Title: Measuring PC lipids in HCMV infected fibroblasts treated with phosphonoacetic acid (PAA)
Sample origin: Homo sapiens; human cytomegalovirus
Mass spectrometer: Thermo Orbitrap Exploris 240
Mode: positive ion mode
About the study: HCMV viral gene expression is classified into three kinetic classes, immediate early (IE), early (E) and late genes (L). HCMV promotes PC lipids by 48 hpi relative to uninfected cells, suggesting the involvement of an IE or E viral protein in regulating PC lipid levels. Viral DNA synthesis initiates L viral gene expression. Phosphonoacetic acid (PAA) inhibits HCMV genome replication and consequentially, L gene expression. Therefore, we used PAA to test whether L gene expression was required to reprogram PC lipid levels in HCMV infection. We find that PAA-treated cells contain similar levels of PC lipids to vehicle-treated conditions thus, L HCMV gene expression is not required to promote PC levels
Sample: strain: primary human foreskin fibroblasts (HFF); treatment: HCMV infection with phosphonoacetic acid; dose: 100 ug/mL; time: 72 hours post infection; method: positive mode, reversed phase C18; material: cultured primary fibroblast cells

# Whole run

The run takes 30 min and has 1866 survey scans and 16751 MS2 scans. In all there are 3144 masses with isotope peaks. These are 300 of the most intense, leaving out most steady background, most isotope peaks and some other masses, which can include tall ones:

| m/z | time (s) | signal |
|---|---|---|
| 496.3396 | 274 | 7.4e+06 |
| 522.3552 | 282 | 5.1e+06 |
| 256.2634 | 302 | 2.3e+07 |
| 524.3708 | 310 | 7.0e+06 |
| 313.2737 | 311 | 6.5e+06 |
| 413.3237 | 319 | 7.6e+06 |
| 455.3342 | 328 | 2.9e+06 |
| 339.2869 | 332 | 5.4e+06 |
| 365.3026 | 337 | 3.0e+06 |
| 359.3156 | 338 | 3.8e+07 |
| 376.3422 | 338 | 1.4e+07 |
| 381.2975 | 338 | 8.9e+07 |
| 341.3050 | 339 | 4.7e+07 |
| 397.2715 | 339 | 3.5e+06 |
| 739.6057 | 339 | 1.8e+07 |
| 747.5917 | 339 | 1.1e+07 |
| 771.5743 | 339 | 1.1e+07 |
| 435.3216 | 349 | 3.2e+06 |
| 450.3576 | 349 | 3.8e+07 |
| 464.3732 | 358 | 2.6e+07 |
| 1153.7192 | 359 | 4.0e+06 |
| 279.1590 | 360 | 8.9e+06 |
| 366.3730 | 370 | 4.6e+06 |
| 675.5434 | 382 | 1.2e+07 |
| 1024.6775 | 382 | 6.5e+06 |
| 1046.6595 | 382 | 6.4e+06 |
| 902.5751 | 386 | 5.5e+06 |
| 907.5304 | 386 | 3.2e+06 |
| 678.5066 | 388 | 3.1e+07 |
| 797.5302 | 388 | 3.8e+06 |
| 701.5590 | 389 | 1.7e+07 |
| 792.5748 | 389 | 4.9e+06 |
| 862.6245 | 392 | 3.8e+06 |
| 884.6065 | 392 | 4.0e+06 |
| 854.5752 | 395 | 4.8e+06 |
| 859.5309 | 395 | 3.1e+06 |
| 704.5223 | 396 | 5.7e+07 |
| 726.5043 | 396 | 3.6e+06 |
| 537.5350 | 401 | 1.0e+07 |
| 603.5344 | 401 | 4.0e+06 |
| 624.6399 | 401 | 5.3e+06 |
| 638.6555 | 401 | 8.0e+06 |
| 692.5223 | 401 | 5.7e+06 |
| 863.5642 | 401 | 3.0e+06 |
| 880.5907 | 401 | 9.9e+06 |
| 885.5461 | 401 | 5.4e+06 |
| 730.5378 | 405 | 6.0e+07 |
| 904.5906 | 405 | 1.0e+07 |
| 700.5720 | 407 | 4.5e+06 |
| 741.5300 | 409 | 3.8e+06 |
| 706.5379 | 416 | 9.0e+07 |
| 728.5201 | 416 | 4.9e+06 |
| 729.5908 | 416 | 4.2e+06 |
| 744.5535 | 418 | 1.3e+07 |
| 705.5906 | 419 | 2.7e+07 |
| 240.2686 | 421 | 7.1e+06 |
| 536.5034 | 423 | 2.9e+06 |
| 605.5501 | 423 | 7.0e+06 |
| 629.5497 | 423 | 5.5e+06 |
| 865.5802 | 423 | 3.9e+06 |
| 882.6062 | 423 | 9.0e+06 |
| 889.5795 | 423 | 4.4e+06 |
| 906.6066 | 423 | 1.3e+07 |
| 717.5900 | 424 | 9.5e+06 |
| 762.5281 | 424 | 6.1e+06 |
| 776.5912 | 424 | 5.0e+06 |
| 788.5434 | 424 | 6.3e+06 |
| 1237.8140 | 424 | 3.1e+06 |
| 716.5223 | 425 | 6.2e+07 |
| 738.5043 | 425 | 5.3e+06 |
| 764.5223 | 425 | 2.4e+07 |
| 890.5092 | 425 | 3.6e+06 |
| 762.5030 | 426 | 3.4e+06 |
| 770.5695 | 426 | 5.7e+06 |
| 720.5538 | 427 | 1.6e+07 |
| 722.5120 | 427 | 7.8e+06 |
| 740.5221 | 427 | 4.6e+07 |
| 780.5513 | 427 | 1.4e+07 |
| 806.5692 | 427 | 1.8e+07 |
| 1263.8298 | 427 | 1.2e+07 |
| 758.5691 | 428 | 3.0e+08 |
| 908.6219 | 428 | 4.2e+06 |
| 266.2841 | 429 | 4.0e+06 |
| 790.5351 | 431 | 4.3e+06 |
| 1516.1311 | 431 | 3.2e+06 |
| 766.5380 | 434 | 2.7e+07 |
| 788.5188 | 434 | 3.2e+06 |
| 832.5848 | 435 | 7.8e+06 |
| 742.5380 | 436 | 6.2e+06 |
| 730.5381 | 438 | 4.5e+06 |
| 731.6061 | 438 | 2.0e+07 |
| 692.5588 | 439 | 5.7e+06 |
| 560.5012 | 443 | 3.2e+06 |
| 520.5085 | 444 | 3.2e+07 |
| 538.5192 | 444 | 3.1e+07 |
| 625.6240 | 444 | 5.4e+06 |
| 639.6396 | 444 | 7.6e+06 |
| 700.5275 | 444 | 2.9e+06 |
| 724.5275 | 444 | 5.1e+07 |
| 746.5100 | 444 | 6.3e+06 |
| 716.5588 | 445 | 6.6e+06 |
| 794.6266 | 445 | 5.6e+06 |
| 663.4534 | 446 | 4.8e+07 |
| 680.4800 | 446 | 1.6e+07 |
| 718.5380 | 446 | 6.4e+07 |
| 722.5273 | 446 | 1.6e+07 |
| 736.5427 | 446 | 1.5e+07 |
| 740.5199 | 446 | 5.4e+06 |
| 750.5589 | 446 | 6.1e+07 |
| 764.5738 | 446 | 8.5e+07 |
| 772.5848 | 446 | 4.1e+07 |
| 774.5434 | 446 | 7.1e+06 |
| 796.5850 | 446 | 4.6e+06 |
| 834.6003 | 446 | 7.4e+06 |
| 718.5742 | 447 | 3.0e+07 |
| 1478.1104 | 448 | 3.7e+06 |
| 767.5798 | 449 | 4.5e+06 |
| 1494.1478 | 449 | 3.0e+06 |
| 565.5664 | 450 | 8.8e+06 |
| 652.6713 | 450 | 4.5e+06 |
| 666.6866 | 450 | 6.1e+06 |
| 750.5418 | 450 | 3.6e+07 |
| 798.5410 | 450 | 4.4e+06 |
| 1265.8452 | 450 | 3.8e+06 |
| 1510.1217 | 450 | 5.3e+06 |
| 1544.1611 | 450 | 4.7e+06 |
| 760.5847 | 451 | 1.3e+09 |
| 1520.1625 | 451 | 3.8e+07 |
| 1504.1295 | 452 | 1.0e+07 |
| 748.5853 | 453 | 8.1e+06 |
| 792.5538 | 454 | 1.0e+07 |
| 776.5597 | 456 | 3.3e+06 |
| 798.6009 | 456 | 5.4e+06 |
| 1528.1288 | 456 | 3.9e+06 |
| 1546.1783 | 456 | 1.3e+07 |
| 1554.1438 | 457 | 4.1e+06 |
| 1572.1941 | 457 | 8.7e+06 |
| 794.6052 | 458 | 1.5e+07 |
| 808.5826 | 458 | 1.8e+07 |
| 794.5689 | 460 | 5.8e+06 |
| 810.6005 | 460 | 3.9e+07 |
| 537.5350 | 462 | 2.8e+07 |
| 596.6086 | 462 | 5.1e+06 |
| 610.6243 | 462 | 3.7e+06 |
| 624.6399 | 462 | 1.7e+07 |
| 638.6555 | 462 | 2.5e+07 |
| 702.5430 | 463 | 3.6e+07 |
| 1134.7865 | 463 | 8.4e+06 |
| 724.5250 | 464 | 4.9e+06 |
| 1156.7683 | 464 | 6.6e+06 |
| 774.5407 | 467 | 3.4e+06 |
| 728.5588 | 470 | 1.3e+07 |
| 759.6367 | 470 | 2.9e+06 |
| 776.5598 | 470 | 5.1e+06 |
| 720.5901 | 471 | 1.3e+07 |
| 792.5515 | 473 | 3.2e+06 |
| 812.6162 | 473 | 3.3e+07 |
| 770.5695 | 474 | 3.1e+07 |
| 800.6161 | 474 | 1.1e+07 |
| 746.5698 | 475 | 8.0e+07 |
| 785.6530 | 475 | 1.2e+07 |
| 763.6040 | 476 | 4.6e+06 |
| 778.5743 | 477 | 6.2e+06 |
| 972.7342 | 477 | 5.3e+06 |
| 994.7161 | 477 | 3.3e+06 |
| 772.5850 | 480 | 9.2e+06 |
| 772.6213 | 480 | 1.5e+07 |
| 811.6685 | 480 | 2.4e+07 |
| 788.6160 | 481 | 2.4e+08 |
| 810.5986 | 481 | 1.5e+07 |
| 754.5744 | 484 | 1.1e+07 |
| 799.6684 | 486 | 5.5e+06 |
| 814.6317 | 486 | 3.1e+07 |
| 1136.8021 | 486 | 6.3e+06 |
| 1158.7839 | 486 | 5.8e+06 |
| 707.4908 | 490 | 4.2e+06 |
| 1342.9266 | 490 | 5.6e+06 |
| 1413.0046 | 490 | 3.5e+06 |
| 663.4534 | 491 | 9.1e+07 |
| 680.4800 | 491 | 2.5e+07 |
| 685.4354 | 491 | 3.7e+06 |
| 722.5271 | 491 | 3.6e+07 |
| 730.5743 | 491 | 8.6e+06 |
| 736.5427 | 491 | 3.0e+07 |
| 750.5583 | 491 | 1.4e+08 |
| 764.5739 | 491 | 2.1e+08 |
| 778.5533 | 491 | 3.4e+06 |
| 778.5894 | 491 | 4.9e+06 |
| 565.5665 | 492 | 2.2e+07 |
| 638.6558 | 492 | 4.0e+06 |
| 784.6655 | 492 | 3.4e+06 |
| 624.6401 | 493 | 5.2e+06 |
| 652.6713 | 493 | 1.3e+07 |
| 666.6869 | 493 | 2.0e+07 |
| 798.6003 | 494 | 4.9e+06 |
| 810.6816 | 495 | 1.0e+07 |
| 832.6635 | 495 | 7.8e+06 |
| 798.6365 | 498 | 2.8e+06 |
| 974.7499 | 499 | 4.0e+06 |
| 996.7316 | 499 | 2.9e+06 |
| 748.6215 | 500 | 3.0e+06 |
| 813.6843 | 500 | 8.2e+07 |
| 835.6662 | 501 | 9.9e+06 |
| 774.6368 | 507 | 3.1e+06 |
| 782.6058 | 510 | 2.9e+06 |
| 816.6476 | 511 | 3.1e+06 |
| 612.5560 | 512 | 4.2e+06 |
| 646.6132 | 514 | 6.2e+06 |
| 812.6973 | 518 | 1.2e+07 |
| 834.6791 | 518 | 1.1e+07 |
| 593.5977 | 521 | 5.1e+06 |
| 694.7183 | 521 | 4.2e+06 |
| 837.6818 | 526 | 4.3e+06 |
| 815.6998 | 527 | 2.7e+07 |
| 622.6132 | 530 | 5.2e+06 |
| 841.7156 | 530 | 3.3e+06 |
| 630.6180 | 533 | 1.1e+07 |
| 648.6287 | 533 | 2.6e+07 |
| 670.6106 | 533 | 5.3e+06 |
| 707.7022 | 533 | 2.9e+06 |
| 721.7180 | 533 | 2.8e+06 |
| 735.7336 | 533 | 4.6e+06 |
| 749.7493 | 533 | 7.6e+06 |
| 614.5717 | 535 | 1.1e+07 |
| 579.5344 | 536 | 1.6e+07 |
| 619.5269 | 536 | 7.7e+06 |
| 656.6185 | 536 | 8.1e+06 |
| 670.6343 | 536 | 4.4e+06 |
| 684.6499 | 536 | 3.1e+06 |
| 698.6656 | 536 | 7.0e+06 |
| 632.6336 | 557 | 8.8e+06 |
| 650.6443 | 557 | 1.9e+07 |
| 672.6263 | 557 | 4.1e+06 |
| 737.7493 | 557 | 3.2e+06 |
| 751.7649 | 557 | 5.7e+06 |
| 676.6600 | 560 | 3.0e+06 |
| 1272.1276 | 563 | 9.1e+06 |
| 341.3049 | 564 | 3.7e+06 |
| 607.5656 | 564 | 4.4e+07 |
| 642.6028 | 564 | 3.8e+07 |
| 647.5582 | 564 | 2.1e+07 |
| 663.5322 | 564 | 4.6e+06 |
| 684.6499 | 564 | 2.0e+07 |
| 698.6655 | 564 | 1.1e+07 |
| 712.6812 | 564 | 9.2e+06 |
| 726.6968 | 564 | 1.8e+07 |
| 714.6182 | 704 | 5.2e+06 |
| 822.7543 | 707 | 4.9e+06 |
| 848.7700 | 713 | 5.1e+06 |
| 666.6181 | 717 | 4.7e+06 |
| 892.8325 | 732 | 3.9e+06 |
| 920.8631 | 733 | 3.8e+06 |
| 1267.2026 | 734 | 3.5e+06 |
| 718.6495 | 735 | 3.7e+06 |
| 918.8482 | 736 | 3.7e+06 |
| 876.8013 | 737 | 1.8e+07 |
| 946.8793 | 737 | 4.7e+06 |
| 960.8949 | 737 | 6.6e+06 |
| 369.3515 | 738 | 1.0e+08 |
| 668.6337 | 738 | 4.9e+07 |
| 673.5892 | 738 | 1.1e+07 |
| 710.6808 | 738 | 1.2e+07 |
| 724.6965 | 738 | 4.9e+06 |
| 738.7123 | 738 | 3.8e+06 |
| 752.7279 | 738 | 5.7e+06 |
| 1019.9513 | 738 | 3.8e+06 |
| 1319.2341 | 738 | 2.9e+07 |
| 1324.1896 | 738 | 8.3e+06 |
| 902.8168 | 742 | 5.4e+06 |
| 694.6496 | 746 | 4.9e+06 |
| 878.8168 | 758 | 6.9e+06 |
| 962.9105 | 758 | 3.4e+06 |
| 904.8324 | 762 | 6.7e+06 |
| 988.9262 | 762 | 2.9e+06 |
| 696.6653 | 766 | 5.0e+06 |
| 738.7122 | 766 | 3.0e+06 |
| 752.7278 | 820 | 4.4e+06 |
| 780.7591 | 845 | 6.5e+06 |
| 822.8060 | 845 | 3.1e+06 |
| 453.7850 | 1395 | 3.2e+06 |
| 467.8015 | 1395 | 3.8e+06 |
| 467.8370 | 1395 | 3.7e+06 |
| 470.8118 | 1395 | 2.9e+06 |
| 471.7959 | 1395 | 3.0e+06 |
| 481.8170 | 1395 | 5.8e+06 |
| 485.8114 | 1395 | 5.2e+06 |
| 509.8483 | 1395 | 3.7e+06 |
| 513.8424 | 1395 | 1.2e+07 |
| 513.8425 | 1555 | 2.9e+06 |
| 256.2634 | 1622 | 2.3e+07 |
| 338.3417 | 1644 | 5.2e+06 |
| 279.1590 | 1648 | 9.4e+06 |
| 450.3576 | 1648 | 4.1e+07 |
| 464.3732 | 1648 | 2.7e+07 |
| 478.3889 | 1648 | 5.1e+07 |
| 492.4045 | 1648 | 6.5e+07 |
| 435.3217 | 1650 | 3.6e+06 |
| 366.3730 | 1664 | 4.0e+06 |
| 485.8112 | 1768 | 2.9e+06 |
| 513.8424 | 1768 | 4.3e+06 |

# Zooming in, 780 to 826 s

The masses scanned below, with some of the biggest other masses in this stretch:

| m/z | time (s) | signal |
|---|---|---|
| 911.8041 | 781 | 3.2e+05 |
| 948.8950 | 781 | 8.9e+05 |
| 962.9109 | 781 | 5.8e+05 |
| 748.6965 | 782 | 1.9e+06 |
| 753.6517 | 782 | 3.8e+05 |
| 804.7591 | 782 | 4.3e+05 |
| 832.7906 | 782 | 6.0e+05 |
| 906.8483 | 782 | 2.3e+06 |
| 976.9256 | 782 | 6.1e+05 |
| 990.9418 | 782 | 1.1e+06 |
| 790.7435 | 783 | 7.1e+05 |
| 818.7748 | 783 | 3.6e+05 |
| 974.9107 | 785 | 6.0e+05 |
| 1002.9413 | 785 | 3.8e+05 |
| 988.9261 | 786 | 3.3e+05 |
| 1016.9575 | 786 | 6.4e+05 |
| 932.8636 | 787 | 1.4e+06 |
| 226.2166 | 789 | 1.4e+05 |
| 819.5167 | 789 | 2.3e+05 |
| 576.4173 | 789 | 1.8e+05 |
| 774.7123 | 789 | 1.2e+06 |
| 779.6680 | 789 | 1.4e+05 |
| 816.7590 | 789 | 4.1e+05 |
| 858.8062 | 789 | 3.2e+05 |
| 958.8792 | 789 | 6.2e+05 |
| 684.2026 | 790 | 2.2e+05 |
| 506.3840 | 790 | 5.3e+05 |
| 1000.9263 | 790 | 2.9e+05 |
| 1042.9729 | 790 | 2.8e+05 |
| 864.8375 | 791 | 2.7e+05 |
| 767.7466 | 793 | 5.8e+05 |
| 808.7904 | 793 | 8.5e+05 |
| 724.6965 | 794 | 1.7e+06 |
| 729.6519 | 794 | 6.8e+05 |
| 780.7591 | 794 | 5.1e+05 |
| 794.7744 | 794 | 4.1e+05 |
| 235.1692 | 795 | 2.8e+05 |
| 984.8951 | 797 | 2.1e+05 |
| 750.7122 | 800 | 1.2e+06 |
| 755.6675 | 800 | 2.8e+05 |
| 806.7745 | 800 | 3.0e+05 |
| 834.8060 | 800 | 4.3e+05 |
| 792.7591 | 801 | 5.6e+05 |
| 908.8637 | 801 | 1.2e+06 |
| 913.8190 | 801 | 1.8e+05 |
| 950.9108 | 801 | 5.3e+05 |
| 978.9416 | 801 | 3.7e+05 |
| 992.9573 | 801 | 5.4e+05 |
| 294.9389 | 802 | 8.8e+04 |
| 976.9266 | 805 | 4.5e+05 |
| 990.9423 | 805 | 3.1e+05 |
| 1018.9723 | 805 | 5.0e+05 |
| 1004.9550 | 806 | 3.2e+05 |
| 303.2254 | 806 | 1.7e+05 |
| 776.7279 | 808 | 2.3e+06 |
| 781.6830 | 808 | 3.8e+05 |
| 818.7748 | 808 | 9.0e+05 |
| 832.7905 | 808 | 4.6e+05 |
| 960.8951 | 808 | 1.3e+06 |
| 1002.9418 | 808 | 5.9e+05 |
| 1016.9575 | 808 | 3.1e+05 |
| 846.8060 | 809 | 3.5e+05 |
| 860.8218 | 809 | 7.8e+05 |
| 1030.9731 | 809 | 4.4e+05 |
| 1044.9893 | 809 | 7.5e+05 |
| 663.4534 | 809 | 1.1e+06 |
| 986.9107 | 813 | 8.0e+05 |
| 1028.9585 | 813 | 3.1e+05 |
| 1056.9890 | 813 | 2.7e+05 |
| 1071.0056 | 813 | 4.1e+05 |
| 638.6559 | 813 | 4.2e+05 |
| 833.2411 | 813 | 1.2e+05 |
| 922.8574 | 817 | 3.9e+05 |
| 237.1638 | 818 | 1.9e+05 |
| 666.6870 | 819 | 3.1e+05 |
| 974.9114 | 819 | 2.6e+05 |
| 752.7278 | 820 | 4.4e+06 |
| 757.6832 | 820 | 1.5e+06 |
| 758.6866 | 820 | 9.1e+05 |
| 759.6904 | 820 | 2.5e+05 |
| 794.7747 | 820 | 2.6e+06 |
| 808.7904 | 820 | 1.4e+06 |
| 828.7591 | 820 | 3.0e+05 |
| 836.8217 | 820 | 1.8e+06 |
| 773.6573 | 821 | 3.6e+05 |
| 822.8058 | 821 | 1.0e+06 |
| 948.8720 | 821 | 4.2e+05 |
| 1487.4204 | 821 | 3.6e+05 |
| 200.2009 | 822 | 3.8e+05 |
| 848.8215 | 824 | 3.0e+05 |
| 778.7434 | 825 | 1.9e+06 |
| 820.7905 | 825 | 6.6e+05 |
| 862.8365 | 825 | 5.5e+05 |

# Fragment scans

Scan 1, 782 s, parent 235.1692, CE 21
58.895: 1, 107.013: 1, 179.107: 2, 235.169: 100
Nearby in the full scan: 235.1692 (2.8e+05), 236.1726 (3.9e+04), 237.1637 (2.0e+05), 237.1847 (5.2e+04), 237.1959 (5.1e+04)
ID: Composition C15H23O2+; not identified further. (p = 0.98).
Peak assignments: 179.107 C11H15O2+ loss of C4H8; 235.169 C15H23O2+ precursor

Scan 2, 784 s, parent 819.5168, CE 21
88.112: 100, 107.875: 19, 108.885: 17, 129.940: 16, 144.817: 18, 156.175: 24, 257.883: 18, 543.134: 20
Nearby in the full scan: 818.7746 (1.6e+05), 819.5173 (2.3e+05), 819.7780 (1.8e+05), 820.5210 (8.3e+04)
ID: No confident match or formula.

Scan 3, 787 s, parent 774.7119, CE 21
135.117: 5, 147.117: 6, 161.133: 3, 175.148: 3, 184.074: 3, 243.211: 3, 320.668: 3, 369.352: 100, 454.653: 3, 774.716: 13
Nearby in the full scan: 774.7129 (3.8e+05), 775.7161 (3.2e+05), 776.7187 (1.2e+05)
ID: Tentatively the lipid CE 26:4 (C53H88O2, [M+NH4]+). (p = 0.64).
Peak assignments: 135.117 C10H15+; 147.117 C11H15+; 369.352 C27H45+; 774.716 C53H92NO2+ precursor

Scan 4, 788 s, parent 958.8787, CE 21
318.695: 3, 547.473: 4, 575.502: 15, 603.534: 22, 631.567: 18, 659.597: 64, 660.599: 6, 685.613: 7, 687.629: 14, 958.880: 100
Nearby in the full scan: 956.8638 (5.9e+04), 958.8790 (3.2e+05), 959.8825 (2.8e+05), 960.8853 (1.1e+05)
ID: Level 3: TG 58:3 | C61H112O6 | [M+NH4]+. Only the total of carbons and double bonds is known.
Peak assignments: 547.473 C35H63O4+; 575.502 C37H67O4+; 603.534 C39H71O4+; 631.567 C41H75O4+; 659.597 C43H79O4+; 685.613 C45H81O4+; 687.629 C45H83O4+; 958.880 C61H116NO6+ precursor

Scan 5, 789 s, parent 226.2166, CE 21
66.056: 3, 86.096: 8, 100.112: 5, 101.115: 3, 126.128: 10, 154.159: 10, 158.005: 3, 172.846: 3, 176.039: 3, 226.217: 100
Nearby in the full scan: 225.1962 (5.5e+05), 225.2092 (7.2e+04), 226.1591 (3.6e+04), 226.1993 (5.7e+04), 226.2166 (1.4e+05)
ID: Ion formula probably C14H28NO+. (p = 0.70).
Peak assignments: 86.096 C5H12N+ loss of C9H16O; 100.112 C6H14N+ loss of C8H14O; 126.128 C8H16N+ loss of C6H12O; 154.159 C10H20N+ loss of C4H8O; 226.217 C14H28NO+ precursor

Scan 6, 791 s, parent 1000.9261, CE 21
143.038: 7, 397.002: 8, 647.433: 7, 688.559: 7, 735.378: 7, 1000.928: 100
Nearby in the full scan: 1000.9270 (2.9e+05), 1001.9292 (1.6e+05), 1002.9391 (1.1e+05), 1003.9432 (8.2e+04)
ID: Ion formula probably C64H122NO6+. This scan alone may not settle the call.

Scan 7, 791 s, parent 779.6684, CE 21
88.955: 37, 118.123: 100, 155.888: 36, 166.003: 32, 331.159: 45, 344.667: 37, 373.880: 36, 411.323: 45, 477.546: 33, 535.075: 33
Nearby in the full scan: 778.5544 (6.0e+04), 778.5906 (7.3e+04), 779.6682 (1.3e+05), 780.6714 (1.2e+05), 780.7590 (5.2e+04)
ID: Elutes with scan 3, and together they fit one molecule, C53H88O2, as [M+NH4]+ there and [M+Na]+ here. The ion is then C53H88NaO2+.

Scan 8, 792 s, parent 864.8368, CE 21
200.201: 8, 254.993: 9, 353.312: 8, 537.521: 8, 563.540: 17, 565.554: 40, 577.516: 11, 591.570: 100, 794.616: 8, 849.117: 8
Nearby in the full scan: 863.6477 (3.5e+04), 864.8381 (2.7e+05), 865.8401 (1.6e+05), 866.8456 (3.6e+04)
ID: Ion formula probably C55H110NO5+.
Peak assignments: 200.201 C12H26NO+; 563.540 C37H71O3+; 565.554 C37H73O3+; 591.570 C39H75O3+

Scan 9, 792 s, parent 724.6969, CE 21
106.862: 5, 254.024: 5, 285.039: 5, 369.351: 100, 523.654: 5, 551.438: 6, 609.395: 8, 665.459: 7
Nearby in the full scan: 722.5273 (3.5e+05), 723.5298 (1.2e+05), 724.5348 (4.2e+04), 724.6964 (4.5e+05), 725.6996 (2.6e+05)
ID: [M+NH4]+ of CE 22:1, C49H86O2 (rule-based lipid annotation). The chain is known only by its carbons and double bonds.
Peak assignments: 369.351 C27H45+

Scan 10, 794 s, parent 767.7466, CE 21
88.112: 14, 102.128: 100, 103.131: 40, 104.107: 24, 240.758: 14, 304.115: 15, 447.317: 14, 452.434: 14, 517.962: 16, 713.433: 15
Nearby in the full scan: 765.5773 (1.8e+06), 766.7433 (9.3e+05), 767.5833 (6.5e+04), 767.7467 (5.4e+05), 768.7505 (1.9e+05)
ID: Ion formula probably C52H96NO2+. The selected precursor is its M+1 isotope peak.

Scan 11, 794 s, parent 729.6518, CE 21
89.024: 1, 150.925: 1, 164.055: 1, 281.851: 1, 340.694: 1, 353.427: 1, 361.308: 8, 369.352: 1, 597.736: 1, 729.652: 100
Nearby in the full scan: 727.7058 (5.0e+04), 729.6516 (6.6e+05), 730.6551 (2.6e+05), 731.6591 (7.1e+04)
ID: Comes out with scan 9, and the two masses fit one molecule, C49H86O2, as [M+NH4]+ there and [M+Na]+ here. Tentatively the lipid CE 22:1 (C49H86O2, [M+Na]+). This ion alone may not settle the call. (p = 0.59).
Peak assignments: 361.308 C22H42NaO2+; 369.352 C27H45+; 729.652 C49H86NaO2+ precursor

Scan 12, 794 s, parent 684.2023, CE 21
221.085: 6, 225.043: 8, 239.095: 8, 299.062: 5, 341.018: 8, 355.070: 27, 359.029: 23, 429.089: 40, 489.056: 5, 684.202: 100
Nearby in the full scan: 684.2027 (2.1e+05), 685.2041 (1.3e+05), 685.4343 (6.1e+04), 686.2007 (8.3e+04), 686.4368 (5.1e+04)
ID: Reads as siloxane background ion. (p = 0.95)

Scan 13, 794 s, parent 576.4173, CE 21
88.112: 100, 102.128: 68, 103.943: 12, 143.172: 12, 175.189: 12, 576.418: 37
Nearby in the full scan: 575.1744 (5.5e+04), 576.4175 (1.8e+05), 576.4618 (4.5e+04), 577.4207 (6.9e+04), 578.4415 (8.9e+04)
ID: Formula candidates: C34H59NO4P+, score 0.24.

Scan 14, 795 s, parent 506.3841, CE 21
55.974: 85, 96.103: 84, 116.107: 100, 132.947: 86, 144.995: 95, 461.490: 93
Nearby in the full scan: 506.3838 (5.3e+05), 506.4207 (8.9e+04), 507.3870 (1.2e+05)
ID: Ion formula probably C30H52NO5+. Much of the strong signal is not assigned to this ion.

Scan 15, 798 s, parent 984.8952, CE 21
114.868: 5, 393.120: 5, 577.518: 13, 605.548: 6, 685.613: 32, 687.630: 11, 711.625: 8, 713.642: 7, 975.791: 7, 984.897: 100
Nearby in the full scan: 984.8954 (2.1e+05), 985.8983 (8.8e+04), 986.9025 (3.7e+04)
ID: Level 3: TG 60:4 | C63H114O6 | [M+NH4]+. Only the total of carbons and double bonds is known.
Peak assignments: 577.518 C37H69O4+; 685.613 C45H81O4+; 687.630 C45H83O4+; 984.897 C63H118NO6+ precursor

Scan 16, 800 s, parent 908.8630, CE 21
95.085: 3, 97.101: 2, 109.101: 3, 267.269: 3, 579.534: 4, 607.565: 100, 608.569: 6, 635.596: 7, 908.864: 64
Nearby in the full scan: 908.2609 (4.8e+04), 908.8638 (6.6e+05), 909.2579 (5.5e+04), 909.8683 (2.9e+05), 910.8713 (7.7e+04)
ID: triacylglycerol; TG 54:0; C57H110O6; [M+NH4]+.
Peak assignments: 579.534 C37H71O4+; 607.565 C39H75O4+; 635.596 C41H79O4+; 908.864 C57H114NO6+ precursor

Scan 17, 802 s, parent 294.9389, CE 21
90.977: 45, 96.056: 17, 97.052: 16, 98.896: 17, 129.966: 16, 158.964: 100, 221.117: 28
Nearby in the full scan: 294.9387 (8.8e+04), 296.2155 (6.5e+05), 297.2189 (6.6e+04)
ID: Reads as salt cluster ion. (p = 0.95)

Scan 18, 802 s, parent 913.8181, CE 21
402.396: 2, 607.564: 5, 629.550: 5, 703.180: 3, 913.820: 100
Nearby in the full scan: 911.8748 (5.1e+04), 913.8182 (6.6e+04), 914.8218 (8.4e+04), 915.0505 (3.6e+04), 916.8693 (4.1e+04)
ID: Comes out with scan 16, and together they fit one molecule, C57H110O6, as [M+NH4]+ there and [M+Na]+ here. The ion is then C57H110NaO6+.

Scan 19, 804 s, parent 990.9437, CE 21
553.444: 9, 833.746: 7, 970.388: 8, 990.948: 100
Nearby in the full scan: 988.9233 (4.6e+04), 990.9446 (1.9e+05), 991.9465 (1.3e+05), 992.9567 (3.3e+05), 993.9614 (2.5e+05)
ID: Ion formula probably C63H124NO6+. This scan alone may not settle the call.

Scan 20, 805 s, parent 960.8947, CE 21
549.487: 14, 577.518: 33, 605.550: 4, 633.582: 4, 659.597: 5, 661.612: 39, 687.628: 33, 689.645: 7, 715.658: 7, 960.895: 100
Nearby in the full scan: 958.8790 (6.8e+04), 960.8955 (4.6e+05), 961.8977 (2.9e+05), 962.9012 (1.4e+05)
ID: triacylglycerol; TG 58:2; C61H114O6; [M+NH4]+.
Peak assignments: 549.487 C35H65O4+; 577.518 C37H69O4+; 605.550 C39H73O4+; 633.582 C41H77O4+; 659.597 C43H79O4+; 661.612 C43H81O4+; 687.628 C45H83O4+; 689.645 C45H85O4+; 715.658 C47H87O4+; 960.895 C61H118NO6+ precursor

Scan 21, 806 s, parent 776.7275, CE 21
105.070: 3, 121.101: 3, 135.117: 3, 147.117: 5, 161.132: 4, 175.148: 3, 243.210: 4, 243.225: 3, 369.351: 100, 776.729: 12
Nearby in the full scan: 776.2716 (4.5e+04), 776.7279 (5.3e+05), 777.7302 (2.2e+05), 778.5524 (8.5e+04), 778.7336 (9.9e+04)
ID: Tentatively the lipid CE 26:3 (C53H90O2, [M+NH4]+). (p = 0.70).
Peak assignments: 147.117 C11H15+; 161.132 C12H17+; 243.210 C18H27+; 369.351 C27H45+; 776.729 C53H94NO2+ precursor

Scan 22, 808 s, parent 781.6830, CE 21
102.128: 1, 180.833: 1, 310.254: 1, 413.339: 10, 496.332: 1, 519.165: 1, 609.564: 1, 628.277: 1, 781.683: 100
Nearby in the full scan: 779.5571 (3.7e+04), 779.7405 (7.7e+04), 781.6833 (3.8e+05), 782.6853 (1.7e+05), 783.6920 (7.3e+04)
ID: Appears at about the same time as scan 21, and the two masses fit one molecule, C53H90O2, as [M+NH4]+ there and [M+Na]+ here. Tentatively the lipid CE 26:3 (C53H90O2, [M+Na]+). This ion alone may not settle the call. (p = 0.66).
Peak assignments: 413.339 C26H46NaO2+; 781.683 C53H90NaO2+ precursor

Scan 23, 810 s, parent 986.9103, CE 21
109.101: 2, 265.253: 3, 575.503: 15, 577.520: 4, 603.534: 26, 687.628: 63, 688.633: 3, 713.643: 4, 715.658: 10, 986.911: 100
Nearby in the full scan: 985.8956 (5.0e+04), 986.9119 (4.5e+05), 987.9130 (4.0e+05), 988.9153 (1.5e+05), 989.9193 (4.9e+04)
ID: [M+NH4]+ of TG 60:3, C63H116O6 (rule-based lipid annotation).
Peak assignments: 265.253 C18H33O+; 575.503 C37H67O4+; 577.520 C37H69O4+; 603.534 C39H71O4+; 687.628 C45H83O4+; 713.643 C47H85O4+; 715.658 C47H87O4+; 986.911 C63H120NO6+ precursor

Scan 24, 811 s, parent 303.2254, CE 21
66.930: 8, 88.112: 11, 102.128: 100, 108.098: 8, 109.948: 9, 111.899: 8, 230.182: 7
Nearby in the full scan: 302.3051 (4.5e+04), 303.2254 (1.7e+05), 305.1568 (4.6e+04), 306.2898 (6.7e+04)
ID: Not annotated.

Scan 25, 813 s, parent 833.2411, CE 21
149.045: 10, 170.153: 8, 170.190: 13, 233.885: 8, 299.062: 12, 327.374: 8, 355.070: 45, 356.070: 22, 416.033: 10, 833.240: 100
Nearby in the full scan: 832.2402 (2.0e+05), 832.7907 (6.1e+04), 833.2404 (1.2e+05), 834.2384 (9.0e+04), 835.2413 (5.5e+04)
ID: Not annotated.

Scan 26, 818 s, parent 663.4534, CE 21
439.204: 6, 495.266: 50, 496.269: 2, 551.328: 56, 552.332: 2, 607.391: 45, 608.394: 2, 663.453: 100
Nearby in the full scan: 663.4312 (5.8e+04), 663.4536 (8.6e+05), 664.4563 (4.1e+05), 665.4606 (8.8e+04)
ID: Likely Tris(2,4-di-tert-butylphenyl)phosphate, CC(C)(C)c1ccc(OP(=O)(Oc2ccc(C(C)(C)C)cc2C(C)(C)C)Oc2ccc(C(C)(C)C)cc2C(C)(C)C)c(C(C)(C)C)c1 (C42H63O4P, [M+H]+). (p = 0.81).
Peak assignments: 439.204 C26H32O4P+; 495.266 C30H40O4P+ loss of C12H24; 551.328 C34H48O4P+ loss of C8H16; 607.391 C38H56O4P+ loss of C4H8; 663.453 C42H64O4P+ precursor
Structure candidates for C42H63O4P [M+H]+, most likely first: Tris(2,4-di-tert-butylphenyl)phosphate, CC(C)(C)c1ccc(OP(=O)(Oc2ccc(C(C)(C)C)cc2C(C)(C)C)Oc2ccc(C(C)(C)C)cc2C(C)(C)C)c(C(C)(C)C)c1: 0.81; something else: 0.19

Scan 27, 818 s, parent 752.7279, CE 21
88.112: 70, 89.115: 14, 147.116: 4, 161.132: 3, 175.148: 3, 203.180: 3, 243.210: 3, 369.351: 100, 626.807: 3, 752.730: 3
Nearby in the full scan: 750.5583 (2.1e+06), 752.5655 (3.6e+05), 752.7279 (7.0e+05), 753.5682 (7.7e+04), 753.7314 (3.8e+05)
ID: Composition C51H94NO2+; not identified further. (p = 1.00).
Peak assignments: 369.351 C27H45+; 752.730 C51H94NO2+ precursor

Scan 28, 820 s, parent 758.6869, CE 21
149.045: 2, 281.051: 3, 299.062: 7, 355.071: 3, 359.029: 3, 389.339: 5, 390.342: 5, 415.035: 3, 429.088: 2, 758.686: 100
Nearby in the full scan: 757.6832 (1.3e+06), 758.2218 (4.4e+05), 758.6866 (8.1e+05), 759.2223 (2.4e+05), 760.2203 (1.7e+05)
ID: Not annotated.

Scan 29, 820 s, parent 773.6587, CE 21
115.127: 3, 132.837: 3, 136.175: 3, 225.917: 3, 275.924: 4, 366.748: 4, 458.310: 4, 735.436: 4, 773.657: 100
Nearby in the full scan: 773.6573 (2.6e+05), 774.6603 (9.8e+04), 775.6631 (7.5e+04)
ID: Comes out with scan 27, and the two masses fit one molecule, C51H90O2, as [M+NH4]+ there and [M+K]+ here. So this ion is probably C51H90KO2+.

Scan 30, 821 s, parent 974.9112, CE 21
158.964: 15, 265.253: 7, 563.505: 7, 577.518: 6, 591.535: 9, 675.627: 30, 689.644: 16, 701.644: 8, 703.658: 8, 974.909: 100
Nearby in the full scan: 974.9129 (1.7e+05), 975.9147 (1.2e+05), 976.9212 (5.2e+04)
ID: Level 3: TG 59:2 | C62H116O6 | [M+NH4]+. Only the total of carbons and double bonds is known.
Peak assignments: 265.253 C18H33O+; 577.518 C37H69O4+; 591.535 C38H71O4+; 675.627 C44H83O4+; 689.644 C45H85O4+; 701.644 C46H85O4+; 703.658 C46H87O4+; 974.909 C62H120NO6+ precursor

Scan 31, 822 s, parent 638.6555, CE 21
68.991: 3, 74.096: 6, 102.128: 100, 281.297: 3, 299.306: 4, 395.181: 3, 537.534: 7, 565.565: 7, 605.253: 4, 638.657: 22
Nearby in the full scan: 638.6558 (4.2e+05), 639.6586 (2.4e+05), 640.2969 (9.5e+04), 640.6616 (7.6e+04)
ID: Formula candidates: C40H84N3O2+, score 0.46.

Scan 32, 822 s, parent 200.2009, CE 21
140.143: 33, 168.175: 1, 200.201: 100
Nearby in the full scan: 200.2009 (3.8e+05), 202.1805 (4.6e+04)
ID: Ion C12H26NO+, likely [M+H]+ of C12H25NO; structure open. (p = 0.76).
Peak assignments: 140.143 C9H18N+ loss of C3H8O; 200.201 C12H26NO+ precursor

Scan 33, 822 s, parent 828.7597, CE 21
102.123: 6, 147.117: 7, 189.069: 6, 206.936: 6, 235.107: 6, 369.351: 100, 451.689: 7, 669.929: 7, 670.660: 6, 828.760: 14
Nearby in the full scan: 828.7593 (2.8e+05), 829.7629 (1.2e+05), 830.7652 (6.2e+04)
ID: Tentatively the lipid CE 30:5 (C57H94O2, [M+NH4]+). This scan alone may not settle the call. (p = 0.67).
Peak assignments: 147.117 C11H15+; 189.069 C15H9+; 369.351 C27H45+; 828.760 C57H98NO2+ precursor

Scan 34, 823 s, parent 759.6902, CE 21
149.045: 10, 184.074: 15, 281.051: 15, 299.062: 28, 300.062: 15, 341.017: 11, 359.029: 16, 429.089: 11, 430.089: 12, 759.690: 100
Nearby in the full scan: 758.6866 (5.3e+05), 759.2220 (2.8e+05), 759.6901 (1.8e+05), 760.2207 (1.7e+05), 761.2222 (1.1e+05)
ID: Not annotated. The spectrum may be mixed.

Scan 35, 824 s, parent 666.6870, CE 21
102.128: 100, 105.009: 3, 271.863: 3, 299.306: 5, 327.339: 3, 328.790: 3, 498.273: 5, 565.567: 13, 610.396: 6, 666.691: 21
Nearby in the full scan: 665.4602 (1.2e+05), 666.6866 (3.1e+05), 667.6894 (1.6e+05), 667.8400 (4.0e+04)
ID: Formula candidates: C42H88N3O2+, score 0.52. Under C42H88N3O2+: assigned product ions: 565.567 C36H73N2O2+, 299.306 C18H39N2O+, 102.128 C6H16N+.

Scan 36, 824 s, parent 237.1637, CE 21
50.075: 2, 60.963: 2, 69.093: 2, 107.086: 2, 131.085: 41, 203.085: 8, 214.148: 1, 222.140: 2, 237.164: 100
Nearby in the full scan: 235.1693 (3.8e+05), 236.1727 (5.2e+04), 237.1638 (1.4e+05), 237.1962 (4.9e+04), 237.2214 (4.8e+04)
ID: Ion formula probably C18H21+. (p = 0.78).
Peak assignments: 107.086 C8H11+ loss of C10H10; 131.085 C10H11+ loss of C8H10; 237.164 C18H21+ precursor

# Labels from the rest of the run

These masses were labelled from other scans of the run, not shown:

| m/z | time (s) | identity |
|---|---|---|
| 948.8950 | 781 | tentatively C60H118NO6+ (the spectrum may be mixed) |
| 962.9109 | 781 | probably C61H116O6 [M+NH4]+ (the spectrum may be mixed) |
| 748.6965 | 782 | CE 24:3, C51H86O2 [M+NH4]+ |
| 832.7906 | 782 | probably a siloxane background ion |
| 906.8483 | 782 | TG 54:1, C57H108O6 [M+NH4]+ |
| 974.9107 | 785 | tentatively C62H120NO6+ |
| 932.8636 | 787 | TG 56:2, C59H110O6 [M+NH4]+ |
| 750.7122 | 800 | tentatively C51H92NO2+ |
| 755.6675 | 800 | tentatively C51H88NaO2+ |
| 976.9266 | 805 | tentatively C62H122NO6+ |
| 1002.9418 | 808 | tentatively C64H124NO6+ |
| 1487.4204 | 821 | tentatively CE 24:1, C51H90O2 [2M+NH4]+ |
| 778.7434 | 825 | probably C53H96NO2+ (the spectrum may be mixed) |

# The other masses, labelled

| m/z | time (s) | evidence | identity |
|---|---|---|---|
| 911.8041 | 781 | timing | probably [M+Na]+ of the molecule that gives 906.8483 (TG 54:1) |
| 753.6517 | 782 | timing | probably [M+Na]+ of the molecule that gives 748.6965 (CE 24:3) |
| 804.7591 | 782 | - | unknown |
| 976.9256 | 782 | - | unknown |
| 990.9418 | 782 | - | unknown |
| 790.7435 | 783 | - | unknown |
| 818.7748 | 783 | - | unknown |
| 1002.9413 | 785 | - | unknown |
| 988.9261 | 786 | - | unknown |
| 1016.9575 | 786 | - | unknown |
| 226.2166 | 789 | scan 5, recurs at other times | tentatively C14H28NO+ (perhaps background, or a peak's tail) |
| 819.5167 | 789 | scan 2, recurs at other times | unknown (perhaps background, or a peak's tail) |
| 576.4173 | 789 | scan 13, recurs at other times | unknown (perhaps background, or a peak's tail) |
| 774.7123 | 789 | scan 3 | tentatively CE 26:4, C53H88O2 [M+NH4]+ |
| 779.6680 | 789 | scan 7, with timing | probably [M+Na]+ of the molecule that gives 774.7123 (tentatively CE 26:4) |
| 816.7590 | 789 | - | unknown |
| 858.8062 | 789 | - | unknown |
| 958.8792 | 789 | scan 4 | TG 58:3, C61H112O6 [M+NH4]+ |
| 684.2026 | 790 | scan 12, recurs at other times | probably a siloxane background ion (perhaps background, or a peak's tail) |
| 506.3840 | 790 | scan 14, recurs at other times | tentatively C30H52NO5+ (the spectrum may be mixed) (perhaps background, or a peak's tail) |
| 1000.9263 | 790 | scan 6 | tentatively C64H122NO6+ |
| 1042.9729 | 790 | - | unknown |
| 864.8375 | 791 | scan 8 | tentatively C55H110NO5+ |
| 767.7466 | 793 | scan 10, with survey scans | probably an isotope peak of 766.7434 |
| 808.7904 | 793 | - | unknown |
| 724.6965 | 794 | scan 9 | CE 22:1, C49H86O2 [M+NH4]+ |
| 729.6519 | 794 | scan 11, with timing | probably [M+Na]+ of the molecule that gives 724.6965 (CE 22:1) |
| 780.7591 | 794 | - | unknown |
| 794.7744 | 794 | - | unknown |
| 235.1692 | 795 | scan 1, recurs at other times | C15H23O2+ (perhaps background, or a peak's tail) |
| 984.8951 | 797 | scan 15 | TG 60:4, C63H114O6 [M+NH4]+ |
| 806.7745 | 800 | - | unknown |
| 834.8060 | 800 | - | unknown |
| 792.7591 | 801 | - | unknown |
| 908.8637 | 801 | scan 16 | TG 54:0, C57H110O6 [M+NH4]+ |
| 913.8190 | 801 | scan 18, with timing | probably [M+Na]+ of the molecule that gives 908.8637 (TG 54:0) |
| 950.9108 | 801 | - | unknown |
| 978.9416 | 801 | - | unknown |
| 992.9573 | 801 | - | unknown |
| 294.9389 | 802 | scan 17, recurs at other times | probably a salt cluster ion (perhaps background, or a peak's tail) |
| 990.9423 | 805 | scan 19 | tentatively C63H124NO6+ |
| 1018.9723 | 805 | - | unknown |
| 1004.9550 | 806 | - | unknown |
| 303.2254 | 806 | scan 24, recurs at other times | unknown (perhaps background, or a peak's tail) |
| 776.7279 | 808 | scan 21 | tentatively CE 26:3, C53H90O2 [M+NH4]+ |
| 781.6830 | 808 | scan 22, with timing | probably [M+Na]+ of the molecule that gives 776.7279 (tentatively CE 26:3) |
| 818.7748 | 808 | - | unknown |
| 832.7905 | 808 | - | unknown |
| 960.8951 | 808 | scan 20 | TG 58:2, C61H114O6 [M+NH4]+ |
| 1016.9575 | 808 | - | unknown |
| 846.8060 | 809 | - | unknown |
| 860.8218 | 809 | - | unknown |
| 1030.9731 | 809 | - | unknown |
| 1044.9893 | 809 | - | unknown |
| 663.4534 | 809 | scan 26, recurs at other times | likely Tris(2,4-di-tert-butylphenyl)phosphate, C42H63O4P [M+H]+, usually a lab contaminant (perhaps background, or a peak's tail) |
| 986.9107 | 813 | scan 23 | TG 60:3, C63H116O6 [M+NH4]+ |
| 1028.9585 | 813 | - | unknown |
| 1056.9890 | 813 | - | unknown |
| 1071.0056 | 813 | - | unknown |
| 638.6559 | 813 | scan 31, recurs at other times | unknown (perhaps background, or a peak's tail) |
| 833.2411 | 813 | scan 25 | unknown |
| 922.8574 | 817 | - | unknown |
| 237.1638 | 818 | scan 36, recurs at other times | tentatively C18H21+ (perhaps background, or a peak's tail) |
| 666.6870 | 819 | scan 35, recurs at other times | unknown (perhaps background, or a peak's tail) |
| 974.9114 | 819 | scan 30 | TG 59:2, C62H116O6 [M+NH4]+ |
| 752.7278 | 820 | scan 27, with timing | probably [M+NH4]+ of the molecule that gives 1487.4204 (tentatively CE 24:1) |
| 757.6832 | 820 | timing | probably [M+Na]+ of the molecule that gives 773.6573 (C51H90O2) |
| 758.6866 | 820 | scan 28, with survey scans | probably an isotope peak of 757.6832 |
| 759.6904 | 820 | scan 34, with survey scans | probably an isotope peak of 757.6832 |
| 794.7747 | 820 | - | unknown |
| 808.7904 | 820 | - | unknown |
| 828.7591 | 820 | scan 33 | tentatively CE 30:5, C57H94O2 [M+NH4]+ |
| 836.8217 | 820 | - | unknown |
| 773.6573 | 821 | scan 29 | probably C51H90KO2+, which with 757.6832 fits [M+K]+ of C51H90O2 |
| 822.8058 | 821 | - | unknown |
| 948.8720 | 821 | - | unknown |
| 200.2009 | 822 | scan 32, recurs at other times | probably C12H25NO [M+H]+ (perhaps background, or a peak's tail) |
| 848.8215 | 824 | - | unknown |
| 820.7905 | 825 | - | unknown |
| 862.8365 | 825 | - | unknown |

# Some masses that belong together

- At 782 s, 2 masses probably come from one molecule, TG 54:1 (C57H108O6): 906.8483 [M+NH4]+ and 911.8041 [M+Na]+.
- At 782 s, 2 masses probably come from one molecule, CE 24:3 (C51H86O2): 748.6965 [M+NH4]+ and 753.6517 [M+Na]+.
- At 789 s, 2 masses probably come from one molecule, tentatively CE 26:4 (C53H88O2): 774.7123 [M+NH4]+ and 779.6680 [M+Na]+.
- At 794 s, 2 masses probably come from one molecule, CE 22:1 (C49H86O2): 724.6965 [M+NH4]+ and 729.6519 [M+Na]+.
- At 801 s, 2 masses probably come from one molecule, TG 54:0 (C57H110O6): 908.8637 [M+NH4]+ and 913.8190 [M+Na]+.
- At 808 s, 2 masses probably come from one molecule, tentatively CE 26:3 (C53H90O2): 776.7279 [M+NH4]+ and 781.6830 [M+Na]+.
- At 821 s, 2 masses probably come from one molecule, tentatively CE 24:1 (C51H90O2): 1487.4204 [2M+NH4]+ and 752.7278 [M+NH4]+.
- At 821 s, 2 masses probably come from one molecule, C51H90O2: 773.6573 [M+K]+ and 757.6832 [M+Na]+.